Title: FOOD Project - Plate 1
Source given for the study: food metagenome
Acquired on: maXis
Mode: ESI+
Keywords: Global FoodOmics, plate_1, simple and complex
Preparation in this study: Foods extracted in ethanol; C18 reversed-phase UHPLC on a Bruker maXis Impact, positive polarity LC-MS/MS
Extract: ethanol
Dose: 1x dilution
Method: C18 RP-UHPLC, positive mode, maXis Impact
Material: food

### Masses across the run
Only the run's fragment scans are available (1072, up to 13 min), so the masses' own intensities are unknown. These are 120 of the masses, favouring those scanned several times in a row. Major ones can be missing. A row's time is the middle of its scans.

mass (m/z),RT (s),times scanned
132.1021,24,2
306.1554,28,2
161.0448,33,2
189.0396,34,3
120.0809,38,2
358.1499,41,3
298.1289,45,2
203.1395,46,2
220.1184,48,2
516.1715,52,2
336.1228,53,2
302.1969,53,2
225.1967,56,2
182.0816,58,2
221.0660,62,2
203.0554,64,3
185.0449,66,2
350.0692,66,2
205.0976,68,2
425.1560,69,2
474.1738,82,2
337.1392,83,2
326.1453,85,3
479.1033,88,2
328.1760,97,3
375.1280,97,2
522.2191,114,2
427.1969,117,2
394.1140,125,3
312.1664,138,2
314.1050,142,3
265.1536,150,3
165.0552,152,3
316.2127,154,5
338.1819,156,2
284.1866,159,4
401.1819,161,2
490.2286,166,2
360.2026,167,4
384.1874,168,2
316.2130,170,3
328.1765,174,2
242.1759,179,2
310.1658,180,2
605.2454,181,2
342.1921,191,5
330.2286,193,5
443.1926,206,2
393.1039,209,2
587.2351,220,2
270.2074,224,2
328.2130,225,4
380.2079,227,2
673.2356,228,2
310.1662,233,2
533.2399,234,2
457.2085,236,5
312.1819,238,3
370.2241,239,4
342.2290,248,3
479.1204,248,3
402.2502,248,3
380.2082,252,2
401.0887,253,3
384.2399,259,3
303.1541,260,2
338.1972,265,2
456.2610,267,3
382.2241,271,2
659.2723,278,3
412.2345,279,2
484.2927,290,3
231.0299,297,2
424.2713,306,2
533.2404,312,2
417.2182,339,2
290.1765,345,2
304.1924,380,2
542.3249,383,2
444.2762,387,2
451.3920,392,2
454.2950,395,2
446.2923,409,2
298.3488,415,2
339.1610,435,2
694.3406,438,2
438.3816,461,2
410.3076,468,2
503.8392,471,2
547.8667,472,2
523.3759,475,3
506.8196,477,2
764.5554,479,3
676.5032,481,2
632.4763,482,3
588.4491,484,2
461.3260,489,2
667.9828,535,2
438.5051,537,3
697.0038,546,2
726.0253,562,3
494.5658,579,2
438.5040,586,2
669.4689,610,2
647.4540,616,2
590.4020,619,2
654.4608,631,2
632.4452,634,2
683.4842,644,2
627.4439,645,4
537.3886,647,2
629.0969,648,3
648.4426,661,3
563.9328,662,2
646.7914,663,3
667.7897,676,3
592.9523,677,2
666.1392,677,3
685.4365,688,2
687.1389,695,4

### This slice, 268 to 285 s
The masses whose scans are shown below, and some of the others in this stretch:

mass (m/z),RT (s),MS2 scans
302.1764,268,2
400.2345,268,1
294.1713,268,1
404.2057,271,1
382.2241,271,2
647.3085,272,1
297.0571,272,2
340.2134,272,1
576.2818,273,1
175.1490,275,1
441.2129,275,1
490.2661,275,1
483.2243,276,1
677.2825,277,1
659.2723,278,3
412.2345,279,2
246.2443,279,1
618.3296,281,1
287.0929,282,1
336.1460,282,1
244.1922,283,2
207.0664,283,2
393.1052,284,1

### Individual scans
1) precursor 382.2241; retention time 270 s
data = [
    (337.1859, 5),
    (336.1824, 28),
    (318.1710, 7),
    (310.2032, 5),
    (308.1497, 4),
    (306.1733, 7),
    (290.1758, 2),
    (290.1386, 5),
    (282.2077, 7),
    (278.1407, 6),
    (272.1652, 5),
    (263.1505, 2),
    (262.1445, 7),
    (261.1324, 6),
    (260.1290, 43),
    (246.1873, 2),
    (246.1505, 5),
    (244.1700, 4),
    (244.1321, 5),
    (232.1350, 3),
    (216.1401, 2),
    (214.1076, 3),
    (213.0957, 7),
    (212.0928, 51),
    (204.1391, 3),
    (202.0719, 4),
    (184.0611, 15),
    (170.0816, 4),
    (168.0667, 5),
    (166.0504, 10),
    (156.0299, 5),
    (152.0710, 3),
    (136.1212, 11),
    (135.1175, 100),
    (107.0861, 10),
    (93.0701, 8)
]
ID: C20H32NO6+; most likely C20H31NO6 as [M+H]+. No structure assigned.

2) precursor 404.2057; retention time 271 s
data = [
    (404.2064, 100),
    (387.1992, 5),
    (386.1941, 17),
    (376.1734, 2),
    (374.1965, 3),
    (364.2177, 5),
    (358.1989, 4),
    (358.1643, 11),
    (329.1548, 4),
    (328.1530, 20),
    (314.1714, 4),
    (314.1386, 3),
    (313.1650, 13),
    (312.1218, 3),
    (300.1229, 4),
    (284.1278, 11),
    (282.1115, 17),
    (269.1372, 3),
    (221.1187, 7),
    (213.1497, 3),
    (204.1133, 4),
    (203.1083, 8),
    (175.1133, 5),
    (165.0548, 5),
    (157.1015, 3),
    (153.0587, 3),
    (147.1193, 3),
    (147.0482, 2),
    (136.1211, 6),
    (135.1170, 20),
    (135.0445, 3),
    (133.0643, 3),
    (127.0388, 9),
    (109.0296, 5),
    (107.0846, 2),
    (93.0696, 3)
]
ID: Appears at about the same time as scan 1, and the two masses fit one molecule, C20H31NO6, as [M+H]+ there and [M+Na]+ here. So this ion is probably C20H31NNaO6+.

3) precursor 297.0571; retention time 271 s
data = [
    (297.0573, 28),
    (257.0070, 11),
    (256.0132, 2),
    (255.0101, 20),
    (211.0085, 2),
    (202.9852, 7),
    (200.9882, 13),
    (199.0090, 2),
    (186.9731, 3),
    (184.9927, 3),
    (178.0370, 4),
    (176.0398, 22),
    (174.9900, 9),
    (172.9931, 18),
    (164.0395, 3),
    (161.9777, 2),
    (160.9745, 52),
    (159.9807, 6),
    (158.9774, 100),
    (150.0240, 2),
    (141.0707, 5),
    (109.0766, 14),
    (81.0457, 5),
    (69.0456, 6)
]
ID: [M+H]+, C14H14Cl2N2O, C=CCOC(Cn1ccnc1)c1ccc(Cl)cc1Cl, imazalil [level 2]

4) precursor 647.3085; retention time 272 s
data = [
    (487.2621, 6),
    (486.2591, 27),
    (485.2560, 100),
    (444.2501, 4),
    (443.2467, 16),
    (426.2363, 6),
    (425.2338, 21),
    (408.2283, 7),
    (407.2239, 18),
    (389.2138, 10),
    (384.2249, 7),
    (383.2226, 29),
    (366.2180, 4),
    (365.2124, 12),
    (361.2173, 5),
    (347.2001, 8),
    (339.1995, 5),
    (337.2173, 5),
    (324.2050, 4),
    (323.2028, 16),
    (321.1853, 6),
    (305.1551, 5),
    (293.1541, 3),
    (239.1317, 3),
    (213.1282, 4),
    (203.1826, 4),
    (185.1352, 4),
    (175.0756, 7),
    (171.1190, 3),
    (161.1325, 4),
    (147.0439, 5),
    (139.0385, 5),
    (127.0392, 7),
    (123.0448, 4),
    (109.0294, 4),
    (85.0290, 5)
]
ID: Neutral losses: C6H10O5 to 485.2560, C12H20O10 to 323.2028. Fragments with one fitting formula: 85.0290 C4H5O2+.

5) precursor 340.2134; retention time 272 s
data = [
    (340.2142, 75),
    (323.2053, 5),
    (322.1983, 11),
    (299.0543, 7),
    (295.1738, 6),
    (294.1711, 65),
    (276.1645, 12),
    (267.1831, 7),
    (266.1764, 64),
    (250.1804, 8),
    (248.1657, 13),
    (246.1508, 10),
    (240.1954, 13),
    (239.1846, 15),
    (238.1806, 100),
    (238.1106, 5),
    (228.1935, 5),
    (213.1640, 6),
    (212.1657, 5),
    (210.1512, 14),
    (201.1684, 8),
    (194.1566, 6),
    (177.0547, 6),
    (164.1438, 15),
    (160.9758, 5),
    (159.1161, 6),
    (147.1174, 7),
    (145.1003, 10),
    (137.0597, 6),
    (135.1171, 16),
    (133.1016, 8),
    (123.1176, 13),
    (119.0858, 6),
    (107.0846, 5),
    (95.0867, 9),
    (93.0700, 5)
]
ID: C18H30NO5+; most likely C18H29NO5 as [M+H]+. No structure assigned.

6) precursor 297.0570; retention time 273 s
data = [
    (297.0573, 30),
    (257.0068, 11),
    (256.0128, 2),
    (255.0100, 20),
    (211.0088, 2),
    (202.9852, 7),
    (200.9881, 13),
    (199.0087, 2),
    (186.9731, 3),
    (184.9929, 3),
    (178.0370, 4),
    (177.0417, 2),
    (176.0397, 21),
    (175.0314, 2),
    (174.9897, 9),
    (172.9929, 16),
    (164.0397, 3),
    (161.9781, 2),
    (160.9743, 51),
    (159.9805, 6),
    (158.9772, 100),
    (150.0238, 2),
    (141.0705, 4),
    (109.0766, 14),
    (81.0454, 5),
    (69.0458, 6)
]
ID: Putatively imazalil (C14H14Cl2N2O, [M+H]+): C=CCOC(Cn1ccnc1)c1ccc(Cl)cc1Cl. Compound class: Benzenoids / Benzene and substituted derivatives.

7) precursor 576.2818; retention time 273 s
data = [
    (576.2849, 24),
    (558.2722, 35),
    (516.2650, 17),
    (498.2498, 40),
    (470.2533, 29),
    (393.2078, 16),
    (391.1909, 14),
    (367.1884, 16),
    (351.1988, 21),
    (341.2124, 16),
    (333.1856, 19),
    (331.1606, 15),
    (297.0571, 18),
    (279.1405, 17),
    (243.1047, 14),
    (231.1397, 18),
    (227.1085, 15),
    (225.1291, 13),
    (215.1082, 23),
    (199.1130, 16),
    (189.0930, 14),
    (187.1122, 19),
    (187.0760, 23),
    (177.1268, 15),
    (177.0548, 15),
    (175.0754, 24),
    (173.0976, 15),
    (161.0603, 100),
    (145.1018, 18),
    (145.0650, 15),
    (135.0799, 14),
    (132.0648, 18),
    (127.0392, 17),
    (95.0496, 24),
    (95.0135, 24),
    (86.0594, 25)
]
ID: Tentative composition C30H42NO10+.

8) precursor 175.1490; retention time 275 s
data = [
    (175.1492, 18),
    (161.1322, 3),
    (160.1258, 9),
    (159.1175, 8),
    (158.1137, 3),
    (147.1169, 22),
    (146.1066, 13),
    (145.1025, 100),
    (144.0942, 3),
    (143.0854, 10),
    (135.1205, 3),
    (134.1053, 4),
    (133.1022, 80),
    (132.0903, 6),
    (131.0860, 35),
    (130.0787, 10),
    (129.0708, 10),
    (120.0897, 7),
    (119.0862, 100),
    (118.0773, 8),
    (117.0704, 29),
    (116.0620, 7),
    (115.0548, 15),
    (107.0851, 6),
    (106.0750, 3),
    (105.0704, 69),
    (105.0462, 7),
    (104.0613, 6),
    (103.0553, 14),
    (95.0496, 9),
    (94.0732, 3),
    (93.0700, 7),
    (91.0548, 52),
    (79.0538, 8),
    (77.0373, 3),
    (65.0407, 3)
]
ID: The ion is C13H19+.

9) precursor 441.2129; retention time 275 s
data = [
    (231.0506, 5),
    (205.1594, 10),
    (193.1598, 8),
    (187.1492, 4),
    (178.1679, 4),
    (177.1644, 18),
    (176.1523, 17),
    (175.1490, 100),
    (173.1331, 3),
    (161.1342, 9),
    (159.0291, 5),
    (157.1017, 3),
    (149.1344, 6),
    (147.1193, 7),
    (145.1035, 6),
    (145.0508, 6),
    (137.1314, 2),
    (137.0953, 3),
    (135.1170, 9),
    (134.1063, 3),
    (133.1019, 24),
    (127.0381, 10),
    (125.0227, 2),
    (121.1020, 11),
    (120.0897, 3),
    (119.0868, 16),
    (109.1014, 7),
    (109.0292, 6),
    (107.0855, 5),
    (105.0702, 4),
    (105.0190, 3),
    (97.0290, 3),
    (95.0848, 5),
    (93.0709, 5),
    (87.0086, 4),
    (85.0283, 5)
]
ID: The ion is C22H33O9+.

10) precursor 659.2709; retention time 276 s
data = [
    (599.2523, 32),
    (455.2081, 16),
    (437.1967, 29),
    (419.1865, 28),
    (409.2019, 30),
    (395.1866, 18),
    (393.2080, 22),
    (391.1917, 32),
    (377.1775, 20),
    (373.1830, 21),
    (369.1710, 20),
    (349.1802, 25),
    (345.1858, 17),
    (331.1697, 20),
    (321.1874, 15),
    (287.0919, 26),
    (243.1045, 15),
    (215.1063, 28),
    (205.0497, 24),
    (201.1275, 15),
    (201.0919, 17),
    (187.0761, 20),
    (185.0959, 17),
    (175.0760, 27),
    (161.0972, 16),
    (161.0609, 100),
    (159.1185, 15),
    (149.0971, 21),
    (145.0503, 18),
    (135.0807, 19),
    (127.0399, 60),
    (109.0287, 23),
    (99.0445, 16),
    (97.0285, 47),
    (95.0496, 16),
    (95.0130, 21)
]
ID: C34H43O13+; most likely C34H42O13 as [M+H]+. No structure assigned.

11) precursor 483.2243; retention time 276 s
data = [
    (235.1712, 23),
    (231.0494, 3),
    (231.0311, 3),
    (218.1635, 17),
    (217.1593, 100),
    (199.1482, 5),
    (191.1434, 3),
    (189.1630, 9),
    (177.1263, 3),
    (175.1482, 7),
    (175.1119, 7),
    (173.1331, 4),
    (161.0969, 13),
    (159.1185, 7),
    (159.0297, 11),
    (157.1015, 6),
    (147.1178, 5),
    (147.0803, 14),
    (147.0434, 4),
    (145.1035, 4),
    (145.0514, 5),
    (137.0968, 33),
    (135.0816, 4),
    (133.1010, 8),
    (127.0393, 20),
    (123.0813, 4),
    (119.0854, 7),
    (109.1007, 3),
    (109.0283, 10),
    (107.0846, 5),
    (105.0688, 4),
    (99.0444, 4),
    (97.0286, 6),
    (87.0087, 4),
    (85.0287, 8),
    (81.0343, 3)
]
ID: Fragment formulas: 217.1593 C15H21O+, 137.0968 C9H13O+. The ion is C24H35O10+. Class: Prenol lipids.

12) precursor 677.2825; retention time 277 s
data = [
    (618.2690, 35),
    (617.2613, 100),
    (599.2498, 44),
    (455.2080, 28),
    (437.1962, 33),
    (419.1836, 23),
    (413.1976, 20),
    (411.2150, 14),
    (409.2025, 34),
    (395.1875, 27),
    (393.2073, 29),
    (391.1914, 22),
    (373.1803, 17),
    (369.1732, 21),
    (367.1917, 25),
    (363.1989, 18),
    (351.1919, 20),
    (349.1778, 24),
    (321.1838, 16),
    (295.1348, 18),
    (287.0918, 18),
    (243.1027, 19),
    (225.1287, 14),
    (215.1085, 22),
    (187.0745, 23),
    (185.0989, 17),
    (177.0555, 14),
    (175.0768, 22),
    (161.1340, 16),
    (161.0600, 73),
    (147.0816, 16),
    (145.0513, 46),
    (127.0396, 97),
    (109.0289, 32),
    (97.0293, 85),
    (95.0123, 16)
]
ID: Assigned ions: 617.2613 C32H41O12+, 161.0600 C10H9O2+, 127.0396 C6H7O3+, 97.0293 C5H5O2+. C34H45O14+; most likely C34H44O14 as [M+H]+. No structure assigned.

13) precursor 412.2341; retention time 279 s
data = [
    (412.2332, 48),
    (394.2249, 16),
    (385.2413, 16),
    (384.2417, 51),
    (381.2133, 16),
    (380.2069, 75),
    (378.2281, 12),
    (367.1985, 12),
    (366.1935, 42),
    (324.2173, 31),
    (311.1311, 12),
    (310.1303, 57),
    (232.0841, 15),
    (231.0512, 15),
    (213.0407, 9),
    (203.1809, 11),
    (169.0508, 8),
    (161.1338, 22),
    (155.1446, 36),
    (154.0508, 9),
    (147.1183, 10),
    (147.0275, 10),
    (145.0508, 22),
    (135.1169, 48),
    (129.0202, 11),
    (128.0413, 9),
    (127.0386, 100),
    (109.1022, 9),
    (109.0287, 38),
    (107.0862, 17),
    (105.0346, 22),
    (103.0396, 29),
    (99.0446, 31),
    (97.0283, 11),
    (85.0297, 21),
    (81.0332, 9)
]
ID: Tentative composition C21H34NO7+.

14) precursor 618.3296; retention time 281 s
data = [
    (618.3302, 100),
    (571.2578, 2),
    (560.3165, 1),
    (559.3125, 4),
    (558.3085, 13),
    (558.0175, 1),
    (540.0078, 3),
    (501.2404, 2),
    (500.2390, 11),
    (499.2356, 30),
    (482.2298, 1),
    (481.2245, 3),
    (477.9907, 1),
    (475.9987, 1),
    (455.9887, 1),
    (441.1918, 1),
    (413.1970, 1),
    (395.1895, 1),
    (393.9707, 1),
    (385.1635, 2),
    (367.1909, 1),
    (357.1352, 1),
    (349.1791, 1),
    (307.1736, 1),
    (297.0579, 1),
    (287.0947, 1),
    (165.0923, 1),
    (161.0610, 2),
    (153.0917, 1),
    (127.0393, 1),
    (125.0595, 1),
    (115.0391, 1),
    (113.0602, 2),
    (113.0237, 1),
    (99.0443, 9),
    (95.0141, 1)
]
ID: Tentative formulas, best first: C33H48NO10+ 0.19. Neutral losses: C2H4O2 to 558.3085.

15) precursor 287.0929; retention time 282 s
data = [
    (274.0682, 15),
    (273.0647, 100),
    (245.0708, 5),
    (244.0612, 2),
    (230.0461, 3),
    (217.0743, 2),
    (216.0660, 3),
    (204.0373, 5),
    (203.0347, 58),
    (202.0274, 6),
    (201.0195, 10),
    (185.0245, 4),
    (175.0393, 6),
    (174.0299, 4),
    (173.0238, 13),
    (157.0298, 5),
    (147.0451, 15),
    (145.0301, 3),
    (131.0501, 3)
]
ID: C16H15O5+; most likely C16H14O5 as [M+H]+. No structure assigned. Much of the strong signal is not assigned to this ion.

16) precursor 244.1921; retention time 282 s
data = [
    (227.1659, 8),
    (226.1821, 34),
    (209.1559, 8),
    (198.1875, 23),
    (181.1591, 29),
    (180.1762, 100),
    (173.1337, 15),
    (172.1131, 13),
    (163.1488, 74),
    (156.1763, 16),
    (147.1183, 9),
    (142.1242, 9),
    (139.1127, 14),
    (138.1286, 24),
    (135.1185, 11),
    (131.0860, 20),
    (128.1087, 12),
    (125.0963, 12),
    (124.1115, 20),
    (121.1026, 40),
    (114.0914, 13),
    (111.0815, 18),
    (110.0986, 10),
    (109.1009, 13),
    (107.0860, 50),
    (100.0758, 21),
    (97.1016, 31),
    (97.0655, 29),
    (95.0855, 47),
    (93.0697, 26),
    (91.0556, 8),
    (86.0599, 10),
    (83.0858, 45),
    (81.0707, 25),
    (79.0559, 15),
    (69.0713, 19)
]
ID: Level 3: related to the [M+H]+ ion of Brassylic acid, O=C(O)CCCCCCCCCCCC(=O)O, with +HN -O (-0.9840 Da). 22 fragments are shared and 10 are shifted. So [M+H]+ of C13H25NO3. The formula is firmer than the structure.

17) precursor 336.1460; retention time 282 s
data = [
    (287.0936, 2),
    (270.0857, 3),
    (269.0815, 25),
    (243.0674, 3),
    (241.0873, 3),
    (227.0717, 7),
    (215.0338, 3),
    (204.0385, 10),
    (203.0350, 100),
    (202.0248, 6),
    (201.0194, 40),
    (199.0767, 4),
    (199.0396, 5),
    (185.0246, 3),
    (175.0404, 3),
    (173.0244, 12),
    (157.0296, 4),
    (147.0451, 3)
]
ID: C17H22NO6+; most likely C17H18O6 as [M+NH4]+. No structure assigned.
Structure candidates for C17H18O6 [M+NH4]+, most likely first:
COC(C)(C)C(O)COc1c2occc2cc2ccc(=O)oc12 (0.49)
not listed (0.51)

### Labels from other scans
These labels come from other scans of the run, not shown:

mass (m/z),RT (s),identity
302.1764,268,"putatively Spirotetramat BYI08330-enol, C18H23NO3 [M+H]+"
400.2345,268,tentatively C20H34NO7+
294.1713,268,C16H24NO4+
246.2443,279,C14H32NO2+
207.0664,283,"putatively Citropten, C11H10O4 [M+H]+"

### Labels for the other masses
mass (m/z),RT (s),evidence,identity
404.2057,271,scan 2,probably C20H31NO6 [M+Na]+
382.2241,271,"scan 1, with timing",probably [M+H]+ of the molecule that gives 404.2057 (C20H31NO6)
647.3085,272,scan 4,not assigned
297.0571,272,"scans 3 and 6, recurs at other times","putatively imazalil, C14H14Cl2N2O [M+H]+ (perhaps background, or a peak's tail)"
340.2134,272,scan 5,probably C18H29NO5 [M+H]+
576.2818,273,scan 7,tentatively C30H42NO10+
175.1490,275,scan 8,C13H19+
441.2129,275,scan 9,C22H33O9+
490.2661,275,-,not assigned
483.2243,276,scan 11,C24H35O10+
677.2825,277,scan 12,probably C34H44O14 [M+H]+
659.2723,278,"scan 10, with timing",probably [M+H-H2O]+ of the molecule that gives 677.2825 (C34H44O14)
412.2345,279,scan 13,tentatively C21H34NO7+
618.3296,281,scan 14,not assigned
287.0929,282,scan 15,probably C16H14O5 [M+H]+ (the spectrum may be mixed)
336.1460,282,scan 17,probably C17H18O6 [M+NH4]+
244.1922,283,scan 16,probably C13H25NO3 [M+H]+
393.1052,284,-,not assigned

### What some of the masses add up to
- At 271 s, 2 masses probably come from one molecule, C20H31NO6: 404.2057 [M+Na]+ and 382.2241 [M+H]+.
- At 277 s, 2 masses probably come from one molecule, C34H44O14: 677.2825 [M+H]+ and 659.2723 [M+H-H2O]+.